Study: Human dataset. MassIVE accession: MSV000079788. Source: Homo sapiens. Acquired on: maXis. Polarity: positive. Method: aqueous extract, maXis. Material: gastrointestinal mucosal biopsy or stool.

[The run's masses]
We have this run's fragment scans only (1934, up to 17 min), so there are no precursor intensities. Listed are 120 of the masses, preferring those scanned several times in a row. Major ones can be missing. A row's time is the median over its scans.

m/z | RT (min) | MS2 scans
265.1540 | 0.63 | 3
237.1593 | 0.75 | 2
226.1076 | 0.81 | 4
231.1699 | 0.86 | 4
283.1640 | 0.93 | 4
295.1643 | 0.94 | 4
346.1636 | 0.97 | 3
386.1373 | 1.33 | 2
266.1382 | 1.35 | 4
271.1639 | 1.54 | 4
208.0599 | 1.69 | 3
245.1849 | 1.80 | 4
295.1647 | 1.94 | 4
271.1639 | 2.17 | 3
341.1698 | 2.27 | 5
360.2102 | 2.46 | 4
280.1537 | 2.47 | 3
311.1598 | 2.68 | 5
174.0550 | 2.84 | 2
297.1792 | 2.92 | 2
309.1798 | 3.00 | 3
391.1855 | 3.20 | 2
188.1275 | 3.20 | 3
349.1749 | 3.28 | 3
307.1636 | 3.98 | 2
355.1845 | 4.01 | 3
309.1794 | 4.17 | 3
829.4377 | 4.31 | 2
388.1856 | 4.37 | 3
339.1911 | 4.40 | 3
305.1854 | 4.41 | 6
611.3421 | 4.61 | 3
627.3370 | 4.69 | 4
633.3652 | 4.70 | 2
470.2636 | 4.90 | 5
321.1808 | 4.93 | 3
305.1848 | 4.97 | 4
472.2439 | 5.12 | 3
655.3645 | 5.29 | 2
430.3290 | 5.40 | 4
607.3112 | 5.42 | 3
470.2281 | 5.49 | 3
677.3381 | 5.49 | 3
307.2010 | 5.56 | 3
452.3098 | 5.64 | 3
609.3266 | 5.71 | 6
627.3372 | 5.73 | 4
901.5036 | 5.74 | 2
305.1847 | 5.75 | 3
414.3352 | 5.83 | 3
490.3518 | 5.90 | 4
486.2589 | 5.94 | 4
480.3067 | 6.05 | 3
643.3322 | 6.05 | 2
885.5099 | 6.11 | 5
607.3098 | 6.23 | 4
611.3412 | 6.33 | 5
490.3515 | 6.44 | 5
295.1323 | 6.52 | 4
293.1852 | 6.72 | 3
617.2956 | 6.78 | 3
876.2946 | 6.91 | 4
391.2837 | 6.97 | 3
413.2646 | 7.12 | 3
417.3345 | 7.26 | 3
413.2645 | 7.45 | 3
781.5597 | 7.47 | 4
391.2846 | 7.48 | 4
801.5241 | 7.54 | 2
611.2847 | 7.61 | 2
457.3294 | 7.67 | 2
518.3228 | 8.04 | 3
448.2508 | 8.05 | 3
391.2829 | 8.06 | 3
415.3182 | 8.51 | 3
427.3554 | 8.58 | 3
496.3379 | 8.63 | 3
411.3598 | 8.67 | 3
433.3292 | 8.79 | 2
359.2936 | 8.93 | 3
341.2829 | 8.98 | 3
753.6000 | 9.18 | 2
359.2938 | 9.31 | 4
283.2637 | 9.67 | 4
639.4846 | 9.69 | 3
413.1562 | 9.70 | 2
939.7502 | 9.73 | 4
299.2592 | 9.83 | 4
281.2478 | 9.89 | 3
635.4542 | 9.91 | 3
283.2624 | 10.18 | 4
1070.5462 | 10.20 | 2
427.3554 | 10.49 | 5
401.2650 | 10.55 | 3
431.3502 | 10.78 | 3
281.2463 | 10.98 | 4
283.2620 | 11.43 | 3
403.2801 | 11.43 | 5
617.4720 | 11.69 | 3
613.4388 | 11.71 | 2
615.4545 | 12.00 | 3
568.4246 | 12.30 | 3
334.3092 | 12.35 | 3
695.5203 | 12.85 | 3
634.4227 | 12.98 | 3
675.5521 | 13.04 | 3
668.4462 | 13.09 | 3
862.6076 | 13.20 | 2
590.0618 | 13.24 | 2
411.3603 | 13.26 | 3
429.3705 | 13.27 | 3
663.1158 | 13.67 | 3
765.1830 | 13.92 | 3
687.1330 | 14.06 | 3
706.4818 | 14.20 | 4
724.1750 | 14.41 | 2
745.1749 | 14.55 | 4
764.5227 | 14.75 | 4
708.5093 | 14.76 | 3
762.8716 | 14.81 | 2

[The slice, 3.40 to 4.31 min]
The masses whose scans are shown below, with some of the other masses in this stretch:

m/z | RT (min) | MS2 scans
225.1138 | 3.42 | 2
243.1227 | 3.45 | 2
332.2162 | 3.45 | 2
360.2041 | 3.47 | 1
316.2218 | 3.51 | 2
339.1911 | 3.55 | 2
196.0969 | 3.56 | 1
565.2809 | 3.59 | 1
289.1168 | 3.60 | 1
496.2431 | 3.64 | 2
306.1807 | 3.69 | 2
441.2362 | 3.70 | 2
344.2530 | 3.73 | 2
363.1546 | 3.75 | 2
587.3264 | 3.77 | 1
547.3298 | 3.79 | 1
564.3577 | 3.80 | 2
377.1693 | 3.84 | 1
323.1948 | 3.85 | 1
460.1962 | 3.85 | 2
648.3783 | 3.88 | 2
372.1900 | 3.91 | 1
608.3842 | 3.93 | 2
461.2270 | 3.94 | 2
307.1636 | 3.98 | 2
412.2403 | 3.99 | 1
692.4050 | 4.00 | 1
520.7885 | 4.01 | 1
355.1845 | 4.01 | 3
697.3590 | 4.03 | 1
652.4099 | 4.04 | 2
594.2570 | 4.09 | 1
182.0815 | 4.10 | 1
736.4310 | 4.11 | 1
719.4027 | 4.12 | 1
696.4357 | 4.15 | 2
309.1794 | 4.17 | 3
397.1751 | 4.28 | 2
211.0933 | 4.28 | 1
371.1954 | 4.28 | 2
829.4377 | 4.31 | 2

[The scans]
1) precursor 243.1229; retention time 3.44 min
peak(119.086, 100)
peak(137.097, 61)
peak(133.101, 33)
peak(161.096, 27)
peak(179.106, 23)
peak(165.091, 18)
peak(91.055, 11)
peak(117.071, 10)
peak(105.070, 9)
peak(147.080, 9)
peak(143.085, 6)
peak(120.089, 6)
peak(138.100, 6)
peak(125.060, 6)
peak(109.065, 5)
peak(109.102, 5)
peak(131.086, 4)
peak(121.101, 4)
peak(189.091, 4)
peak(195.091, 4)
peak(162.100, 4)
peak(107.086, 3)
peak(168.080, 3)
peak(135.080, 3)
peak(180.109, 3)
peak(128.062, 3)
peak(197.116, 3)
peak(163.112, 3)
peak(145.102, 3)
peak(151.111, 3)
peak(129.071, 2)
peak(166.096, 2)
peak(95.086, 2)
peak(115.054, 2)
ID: Ion C12H19O5+, likely [M+H]+ of C12H18O5; structure open.
Annotated peaks:
m/z 179.106 C11H15O2+ (CH2O2 + H2O lost)
m/z 165.091 C10H13O2+ (C2H6O3 lost)
m/z 161.096 C11H13O+
m/z 147.080 C10H11O+
m/z 143.085 C11H11+
m/z 137.097 C9H13O+ (C3H6O4 lost)
m/z 133.101 C10H13+ (C2H6O5 lost)
m/z 131.086 C10H11+
m/z 125.060 C7H9O2+ (C5H10O3 lost)
m/z 119.086 C9H11+ (C3H8O5 lost)
m/z 117.071 C9H9+
m/z 109.102 C8H13+ (C4H6O5 lost)
m/z 109.065 C7H9O+ (C5H10O4 lost)
m/z 105.070 C8H9+ (C4H10O5 lost)
m/z 91.055 C7H7+ (C5H12O5 lost)

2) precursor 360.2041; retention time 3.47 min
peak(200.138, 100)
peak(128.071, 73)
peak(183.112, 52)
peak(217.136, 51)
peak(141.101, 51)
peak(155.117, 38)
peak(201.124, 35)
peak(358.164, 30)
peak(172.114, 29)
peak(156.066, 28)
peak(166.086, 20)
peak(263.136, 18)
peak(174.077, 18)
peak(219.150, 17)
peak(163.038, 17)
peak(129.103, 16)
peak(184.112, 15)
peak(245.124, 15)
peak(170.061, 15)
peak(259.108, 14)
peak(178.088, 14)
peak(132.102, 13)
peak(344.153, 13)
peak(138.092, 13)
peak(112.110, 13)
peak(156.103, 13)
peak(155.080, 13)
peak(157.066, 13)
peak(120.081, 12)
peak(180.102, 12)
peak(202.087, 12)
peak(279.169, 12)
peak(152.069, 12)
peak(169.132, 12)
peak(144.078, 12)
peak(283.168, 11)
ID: Fragments with one fitting formula: 156.103 C8H14NO2+, 156.066 C7H10NO3+, 132.102 C6H14NO2+, 129.103 C6H13N2O+, 128.071 C6H10NO2+, 120.081 C8H10N+. No formula scored well. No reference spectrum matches.

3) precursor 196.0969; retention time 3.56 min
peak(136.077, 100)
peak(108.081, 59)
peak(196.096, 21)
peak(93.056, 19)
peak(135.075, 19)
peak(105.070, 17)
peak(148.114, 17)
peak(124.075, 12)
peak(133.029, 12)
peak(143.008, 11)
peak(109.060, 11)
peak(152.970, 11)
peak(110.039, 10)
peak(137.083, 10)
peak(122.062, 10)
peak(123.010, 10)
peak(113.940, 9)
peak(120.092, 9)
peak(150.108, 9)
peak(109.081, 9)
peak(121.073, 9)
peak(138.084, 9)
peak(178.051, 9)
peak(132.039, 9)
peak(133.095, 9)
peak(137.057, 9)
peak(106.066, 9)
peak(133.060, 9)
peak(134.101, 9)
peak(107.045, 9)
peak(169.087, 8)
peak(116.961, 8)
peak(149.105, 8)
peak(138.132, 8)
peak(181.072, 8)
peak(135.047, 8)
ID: Ion formula probably C10H14NO3+. This spectrum alone may not be enough to confirm it.
Annotated peaks:
m/z 196.096 C10H14NO3+ precursor
m/z 136.077 C8H10NO+ (C2H4O2 lost)
m/z 133.029 C8H5O2+
m/z 124.075 C7H10NO+ (C3H4O2 lost)
m/z 108.081 C7H10N+ (C3H4O3 lost)
m/z 106.066 C7H8N+ (C3H6O3 lost)
m/z 105.070 C8H9+ (C2H5NO3 lost)

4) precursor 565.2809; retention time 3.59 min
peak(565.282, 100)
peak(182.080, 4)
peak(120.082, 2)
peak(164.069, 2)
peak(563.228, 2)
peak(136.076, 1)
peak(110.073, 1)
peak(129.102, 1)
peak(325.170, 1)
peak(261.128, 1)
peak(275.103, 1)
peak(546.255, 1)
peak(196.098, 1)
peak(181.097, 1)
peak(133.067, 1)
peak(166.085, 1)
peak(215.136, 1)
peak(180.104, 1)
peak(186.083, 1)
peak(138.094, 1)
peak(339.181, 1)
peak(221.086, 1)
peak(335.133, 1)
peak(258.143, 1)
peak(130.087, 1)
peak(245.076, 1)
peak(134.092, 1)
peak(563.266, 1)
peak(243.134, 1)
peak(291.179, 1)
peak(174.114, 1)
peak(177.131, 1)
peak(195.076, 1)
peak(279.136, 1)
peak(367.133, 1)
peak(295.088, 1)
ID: Fragments with one fitting formula: 130.087 C6H12NO2+, 129.102 C6H13N2O+. No formula scored well. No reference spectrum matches.

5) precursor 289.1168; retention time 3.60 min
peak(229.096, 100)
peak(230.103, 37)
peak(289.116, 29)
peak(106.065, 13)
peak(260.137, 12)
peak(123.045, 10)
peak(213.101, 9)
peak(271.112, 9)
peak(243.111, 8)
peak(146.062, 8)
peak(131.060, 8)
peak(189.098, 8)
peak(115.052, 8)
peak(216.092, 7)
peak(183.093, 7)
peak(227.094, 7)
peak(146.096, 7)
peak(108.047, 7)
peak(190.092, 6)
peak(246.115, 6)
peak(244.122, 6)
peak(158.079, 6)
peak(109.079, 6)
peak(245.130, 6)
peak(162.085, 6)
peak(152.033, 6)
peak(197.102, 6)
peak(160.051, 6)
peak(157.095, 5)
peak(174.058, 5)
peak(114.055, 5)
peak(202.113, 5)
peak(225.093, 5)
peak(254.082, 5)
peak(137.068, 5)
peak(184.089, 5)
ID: Ion C15H17N2O4+, likely [M+H]+ of C15H16N2O4; structure open.
Annotated peaks:
m/z 289.116 C15H17N2O4+ precursor
m/z 254.082 C15H12NO3+ (H2O + NH3 lost)
m/z 245.130 C14H17N2O2+ (CO2 lost)
m/z 229.096 C13H13N2O2+ (C2H4O2 lost)
m/z 213.101 C13H13N2O+ (C2H4O3 lost)
m/z 152.033 C7H6NO3+ (C8H11NO lost)
m/z 146.096 C10H12N+ (C5H5NO4 lost)
m/z 131.060 C8H7N2+ (C7H10O4 lost)
m/z 123.045 C7H7O2+ (C8H10N2O2 lost)
m/z 114.055 C5H8NO2+ (C10H9NO2 lost)
m/z 106.065 C7H8N+ (C8H9NO4 lost)

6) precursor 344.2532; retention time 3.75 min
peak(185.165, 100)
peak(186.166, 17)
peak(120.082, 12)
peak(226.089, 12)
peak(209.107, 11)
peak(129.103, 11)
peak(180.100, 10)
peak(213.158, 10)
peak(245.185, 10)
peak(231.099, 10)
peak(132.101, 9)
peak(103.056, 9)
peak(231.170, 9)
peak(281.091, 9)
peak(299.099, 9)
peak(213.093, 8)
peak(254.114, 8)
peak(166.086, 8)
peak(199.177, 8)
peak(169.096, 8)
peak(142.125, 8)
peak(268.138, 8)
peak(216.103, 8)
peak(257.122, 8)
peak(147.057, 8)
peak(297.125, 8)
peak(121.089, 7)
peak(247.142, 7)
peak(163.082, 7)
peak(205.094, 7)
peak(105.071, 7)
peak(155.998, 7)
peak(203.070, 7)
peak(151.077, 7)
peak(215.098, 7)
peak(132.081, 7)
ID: Composition C17H34N3O4+; not identified further.
Chance of each structure for C17H33N3O4 [M+H]+:
Val-Ile-Ile, CCC(C)C(NC(=O)C(NC(=O)C(N)C(C)C)C(C)CC)C(=O)O (0.14)
Val-Ile-Leu, CCC(C)C(NC(=O)C(N)C(C)C)C(=O)NC(CC(C)C)C(=O)O (0.11)
Val-Leu-Ile, CCC(C)C(NC(=O)C(CC(C)C)NC(=O)C(N)C(C)C)C(=O)O (0.09)
Leu-Val-Leu, CC(C)CC(N)C(=O)NC(C(=O)NC(CC(C)C)C(=O)O)C(C)C (0.08)
Ile-Val-Leu, CCC(C)C(N)C(=O)NC(C(=O)NC(CC(C)C)C(=O)O)C(C)C (0.05)
not listed (0.53)
Annotated peaks:
m/z 231.170 C11H23N2O3+ (C6H11NO lost)
m/z 185.165 C10H21N2O+ (C7H13NO3 lost)
m/z 166.086 C9H12NO2+
m/z 132.081 C9H10N+
m/z 129.103 C6H13N2O+

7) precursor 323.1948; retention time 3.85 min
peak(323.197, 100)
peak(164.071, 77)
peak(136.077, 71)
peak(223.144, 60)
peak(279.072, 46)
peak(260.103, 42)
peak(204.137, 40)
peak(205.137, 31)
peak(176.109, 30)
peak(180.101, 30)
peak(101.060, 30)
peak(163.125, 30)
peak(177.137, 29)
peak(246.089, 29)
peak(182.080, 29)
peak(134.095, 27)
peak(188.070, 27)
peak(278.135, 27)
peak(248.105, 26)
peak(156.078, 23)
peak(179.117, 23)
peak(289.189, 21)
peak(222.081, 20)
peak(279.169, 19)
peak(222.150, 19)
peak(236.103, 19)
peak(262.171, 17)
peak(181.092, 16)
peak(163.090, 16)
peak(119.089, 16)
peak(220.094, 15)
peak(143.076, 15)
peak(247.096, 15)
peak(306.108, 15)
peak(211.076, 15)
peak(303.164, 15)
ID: Mass differences fit C6H10O4 to 177.137. Fragments with one fitting formula: 101.060 C5H9O2+. No formula scored well. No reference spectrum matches.

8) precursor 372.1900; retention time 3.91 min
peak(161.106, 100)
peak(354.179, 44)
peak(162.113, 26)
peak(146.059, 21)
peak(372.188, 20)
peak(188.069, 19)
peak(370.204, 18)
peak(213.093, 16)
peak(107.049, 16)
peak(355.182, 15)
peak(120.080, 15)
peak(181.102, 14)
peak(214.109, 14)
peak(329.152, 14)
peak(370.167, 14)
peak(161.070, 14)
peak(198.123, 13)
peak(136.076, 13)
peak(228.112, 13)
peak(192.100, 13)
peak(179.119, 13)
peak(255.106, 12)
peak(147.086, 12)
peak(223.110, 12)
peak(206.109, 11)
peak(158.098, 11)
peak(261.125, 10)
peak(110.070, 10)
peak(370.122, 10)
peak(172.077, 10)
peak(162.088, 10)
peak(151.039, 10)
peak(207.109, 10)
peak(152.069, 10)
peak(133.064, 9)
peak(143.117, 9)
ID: Ion formula probably C20H26N3O4+.

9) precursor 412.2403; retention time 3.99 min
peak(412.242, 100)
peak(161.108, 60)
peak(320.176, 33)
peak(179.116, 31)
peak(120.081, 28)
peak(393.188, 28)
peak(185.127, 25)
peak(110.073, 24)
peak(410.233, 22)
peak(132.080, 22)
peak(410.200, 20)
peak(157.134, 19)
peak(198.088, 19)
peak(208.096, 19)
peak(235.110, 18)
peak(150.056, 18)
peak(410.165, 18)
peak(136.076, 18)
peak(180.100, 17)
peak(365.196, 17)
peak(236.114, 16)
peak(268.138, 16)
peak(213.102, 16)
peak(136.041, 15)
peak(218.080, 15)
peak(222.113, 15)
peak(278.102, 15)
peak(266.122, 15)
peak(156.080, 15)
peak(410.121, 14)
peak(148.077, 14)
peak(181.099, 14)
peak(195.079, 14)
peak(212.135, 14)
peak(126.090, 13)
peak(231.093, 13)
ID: Fragments with one fitting formula: 161.108 C10H13N2+, 157.134 C8H17N2O+, 156.080 C11H10N+, 136.076 C8H10NO+, 132.080 C9H10N+, 120.081 C8H10N+. Possible markers: 136.076 (tyrosine immonium), 120.081 (phenylalanine immonium). No formula scored well. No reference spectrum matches.

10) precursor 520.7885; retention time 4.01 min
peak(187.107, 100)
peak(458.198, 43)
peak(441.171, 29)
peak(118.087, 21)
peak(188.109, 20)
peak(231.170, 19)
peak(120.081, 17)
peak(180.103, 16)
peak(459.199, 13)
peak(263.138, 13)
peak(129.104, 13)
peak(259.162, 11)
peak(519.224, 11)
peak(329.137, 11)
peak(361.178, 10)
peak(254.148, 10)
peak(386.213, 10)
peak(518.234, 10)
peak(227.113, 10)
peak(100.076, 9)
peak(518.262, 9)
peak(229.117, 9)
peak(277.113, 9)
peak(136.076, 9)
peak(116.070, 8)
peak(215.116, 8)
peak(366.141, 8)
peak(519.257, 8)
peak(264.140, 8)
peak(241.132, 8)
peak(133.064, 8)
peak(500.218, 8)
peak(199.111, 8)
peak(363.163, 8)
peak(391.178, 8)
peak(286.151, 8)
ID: Fragments with one fitting formula: 136.076 C8H10NO+, 120.081 C8H10N+, 116.070 C5H10NO2+. Possible markers: 120.081 (phenylalanine immonium). No formula scored well. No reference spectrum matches.

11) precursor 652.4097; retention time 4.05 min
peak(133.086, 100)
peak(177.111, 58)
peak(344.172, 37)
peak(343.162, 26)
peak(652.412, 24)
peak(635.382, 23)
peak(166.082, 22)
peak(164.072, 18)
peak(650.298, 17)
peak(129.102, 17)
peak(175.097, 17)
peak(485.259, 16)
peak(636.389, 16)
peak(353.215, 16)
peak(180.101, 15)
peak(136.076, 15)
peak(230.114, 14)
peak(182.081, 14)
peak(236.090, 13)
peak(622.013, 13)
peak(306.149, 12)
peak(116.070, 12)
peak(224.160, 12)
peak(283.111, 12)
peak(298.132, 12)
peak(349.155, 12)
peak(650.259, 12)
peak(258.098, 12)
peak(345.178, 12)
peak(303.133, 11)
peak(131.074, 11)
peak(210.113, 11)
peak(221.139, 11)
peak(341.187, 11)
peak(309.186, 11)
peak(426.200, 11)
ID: Composition C28H62NO15+; not identified further. Class: Organooxygen compounds.
Annotated peaks:
m/z 652.412 C28H62NO15+ precursor
m/z 635.382 C28H59O15+ (NH3 lost)
m/z 353.215 C16H33O8+
m/z 345.178 C16H27NO7+•
m/z 344.172 C16H26NO7+
m/z 343.162 C16H25NO7+•
m/z 309.186 C21H25O2+
m/z 306.149 C20H20NO2+
m/z 283.111 C21H15O+
m/z 258.098 C11H16NO6+
m/z 236.090 C12H14NO4+
m/z 221.139 C10H21O5+
m/z 210.113 C11H16NO3+
m/z 182.081 C9H12NO3+
m/z 180.101 C10H14NO2+
m/z 175.097 C8H15O4+
m/z 133.086 C6H13O3+

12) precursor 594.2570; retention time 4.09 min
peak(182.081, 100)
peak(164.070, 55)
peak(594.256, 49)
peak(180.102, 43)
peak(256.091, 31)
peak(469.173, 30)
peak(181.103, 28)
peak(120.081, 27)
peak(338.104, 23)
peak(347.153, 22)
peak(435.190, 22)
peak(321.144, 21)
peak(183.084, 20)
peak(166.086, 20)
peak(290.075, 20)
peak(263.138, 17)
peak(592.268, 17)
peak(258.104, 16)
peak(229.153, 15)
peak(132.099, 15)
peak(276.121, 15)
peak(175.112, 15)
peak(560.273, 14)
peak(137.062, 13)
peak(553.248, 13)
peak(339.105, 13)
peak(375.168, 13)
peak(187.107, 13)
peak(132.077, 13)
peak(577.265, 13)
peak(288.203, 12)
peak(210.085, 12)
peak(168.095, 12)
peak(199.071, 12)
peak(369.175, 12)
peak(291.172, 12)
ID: Fragments with one fitting formula: 120.081 C8H10N+. Possible markers: 120.081 (phenylalanine immonium). No formula scored well. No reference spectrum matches.

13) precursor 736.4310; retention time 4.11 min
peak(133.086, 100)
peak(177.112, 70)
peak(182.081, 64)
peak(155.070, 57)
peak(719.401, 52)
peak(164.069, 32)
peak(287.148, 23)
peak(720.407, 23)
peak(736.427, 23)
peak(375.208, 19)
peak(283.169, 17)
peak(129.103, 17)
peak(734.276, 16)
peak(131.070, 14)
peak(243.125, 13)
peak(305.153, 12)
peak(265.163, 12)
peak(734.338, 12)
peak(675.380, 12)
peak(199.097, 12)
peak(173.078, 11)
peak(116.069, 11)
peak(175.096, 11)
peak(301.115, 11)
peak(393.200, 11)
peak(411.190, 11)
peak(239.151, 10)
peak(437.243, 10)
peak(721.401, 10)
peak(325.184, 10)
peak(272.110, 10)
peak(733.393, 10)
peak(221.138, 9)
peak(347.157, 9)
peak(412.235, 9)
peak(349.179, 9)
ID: Composition C32H66NO17+; not identified further.
Annotated peaks:
m/z 736.427 C32H66NO17+ precursor
m/z 675.380 C30H59O16+ (C2H7NO lost)
m/z 349.179 C23H25O3+
m/z 325.184 C14H29O8+
m/z 305.153 C21H21O2+
m/z 301.115 C13H19NO7+•
m/z 287.148 C14H23O6+
m/z 283.169 C19H23O2+
m/z 265.163 C12H25O6+
m/z 243.125 C15H17NO2+•
m/z 239.151 C13H21NO3+•
m/z 221.138 C10H21O5+
m/z 199.097 C10H15O4+
m/z 182.081 C9H12NO3+
m/z 177.112 C8H17O4+
m/z 175.096 C8H15O4+
m/z 155.070 C8H11O3+
m/z 133.086 C6H13O3+
m/z 131.070 C6H11O3+

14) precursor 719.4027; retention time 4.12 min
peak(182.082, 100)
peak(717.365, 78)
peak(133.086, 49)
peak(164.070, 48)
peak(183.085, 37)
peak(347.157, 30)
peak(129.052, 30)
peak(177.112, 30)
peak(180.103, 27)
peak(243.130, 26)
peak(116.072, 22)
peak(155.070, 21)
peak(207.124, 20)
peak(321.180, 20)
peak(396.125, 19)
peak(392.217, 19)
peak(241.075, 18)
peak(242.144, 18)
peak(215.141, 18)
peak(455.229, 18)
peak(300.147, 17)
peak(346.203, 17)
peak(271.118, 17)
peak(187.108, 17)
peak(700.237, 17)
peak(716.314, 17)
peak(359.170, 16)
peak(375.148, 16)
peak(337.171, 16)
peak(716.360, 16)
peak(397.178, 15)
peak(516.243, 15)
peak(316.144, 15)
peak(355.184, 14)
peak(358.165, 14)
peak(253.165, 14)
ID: Ion formula probably C32H63O17+. This ion alone may not settle the call. Much of the strong signal is not assigned to this ion.

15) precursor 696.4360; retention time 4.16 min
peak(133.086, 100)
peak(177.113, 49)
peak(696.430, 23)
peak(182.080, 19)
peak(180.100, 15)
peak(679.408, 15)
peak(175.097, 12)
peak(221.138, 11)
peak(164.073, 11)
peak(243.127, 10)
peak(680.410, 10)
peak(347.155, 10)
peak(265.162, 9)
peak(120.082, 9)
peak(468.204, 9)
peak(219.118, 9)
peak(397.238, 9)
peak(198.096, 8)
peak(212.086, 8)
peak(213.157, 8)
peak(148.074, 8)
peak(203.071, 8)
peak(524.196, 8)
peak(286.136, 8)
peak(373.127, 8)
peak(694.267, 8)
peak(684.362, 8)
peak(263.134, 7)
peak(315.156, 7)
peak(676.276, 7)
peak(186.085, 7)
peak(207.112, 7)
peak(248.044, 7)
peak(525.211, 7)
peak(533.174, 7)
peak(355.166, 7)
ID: C30H62O16, seen as [M+NH4]+; assigned to HO-PEG15-OH, OCCOCCOCCOCCOCCOCCOCCOCCOCCOCCOCCOCCOCCOCCOCCO. Class: Organooxygen compounds.
Chance of each structure for C30H62O16 [M+NH4]+:
HO-PEG15-OH, OCCOCCOCCOCCOCCOCCOCCOCCOCCOCCOCCOCCOCCOCCOCCO (1.00)
not listed (0.00)
Annotated peaks:
m/z 696.430 C30H66NO16+ precursor
m/z 680.410 C29H62NO16+ (CH4 lost)
m/z 679.408 C30H63O16+ (NH3 lost)
m/z 347.155 C12H27O11+
m/z 221.138 C10H21O5+ (*CCOCCOCCOCCOCCO)
m/z 203.071 C12H11O3+
m/z 177.113 C8H17O4+ (*CCOCCOCCOCCO)
m/z 175.097 C8H15O4+
m/z 133.086 C6H13O3+ (*CCOCCOCCO)

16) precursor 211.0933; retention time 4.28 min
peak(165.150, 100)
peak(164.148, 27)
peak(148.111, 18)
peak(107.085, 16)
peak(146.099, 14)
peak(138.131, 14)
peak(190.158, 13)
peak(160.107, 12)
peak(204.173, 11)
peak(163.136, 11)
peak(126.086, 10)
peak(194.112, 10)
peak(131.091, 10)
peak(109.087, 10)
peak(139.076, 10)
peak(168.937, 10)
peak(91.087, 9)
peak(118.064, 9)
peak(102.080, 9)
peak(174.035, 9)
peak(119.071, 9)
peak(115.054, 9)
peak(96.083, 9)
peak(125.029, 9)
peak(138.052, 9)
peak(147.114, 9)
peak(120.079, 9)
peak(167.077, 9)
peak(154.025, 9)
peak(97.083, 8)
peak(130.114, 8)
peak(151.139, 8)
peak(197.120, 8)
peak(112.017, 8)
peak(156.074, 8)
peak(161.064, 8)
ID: Fragments with one fitting formula: 160.107 C6H14N3O2+, 91.087 C3H11N2O+. No formula scored well. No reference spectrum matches.

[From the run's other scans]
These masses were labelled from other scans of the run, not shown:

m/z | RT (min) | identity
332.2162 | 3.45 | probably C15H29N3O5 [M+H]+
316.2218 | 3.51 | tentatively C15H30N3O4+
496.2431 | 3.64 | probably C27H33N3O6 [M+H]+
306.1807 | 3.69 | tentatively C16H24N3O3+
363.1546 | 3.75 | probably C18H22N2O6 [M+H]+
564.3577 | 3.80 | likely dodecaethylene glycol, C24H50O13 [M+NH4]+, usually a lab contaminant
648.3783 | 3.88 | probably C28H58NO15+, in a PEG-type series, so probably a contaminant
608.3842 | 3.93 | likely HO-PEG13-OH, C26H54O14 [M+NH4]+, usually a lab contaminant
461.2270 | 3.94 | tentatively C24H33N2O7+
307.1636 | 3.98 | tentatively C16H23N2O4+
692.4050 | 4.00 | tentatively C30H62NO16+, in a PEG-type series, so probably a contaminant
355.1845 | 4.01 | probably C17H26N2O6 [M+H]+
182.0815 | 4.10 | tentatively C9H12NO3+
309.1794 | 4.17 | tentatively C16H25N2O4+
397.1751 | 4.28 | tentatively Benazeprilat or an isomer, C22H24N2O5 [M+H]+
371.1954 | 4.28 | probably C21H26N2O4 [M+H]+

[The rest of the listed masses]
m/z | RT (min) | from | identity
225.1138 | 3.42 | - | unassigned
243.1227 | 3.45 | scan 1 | probably C12H18O5 [M+H]+
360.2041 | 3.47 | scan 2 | unassigned
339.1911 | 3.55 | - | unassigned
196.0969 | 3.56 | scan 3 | tentatively C10H14NO3+
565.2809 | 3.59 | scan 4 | unassigned
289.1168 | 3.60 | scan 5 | probably C15H16N2O4 [M+H]+
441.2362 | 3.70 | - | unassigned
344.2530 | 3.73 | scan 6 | C17H34N3O4+
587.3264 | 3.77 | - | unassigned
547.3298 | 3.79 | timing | probably [M+H]+ of the molecule that gives 564.3577 (likely dodecaethylene glycol), usually a lab contaminant
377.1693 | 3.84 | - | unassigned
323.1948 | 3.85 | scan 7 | unassigned
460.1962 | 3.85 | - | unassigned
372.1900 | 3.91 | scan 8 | tentatively C20H26N3O4+
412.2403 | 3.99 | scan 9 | unassigned
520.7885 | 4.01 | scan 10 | unassigned
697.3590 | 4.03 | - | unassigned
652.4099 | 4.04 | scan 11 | C28H62NO15+, in a PEG-type series, so probably a contaminant
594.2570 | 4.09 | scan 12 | unassigned
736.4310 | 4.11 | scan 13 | C32H66NO17+, in a PEG-type series, so probably a contaminant
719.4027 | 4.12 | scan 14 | tentatively C32H63O17+ (the spectrum may be mixed)
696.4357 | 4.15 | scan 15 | HO-PEG15-OH, C30H62O16 [M+NH4]+, usually a lab contaminant
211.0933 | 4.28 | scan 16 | unassigned
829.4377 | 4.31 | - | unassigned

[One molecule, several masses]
- At 3.80 min, 2 masses probably come from one molecule, likely dodecaethylene glycol (C24H50O13), usually a lab contaminant: 564.3577 [M+NH4]+ and 547.3298 [M+H]+.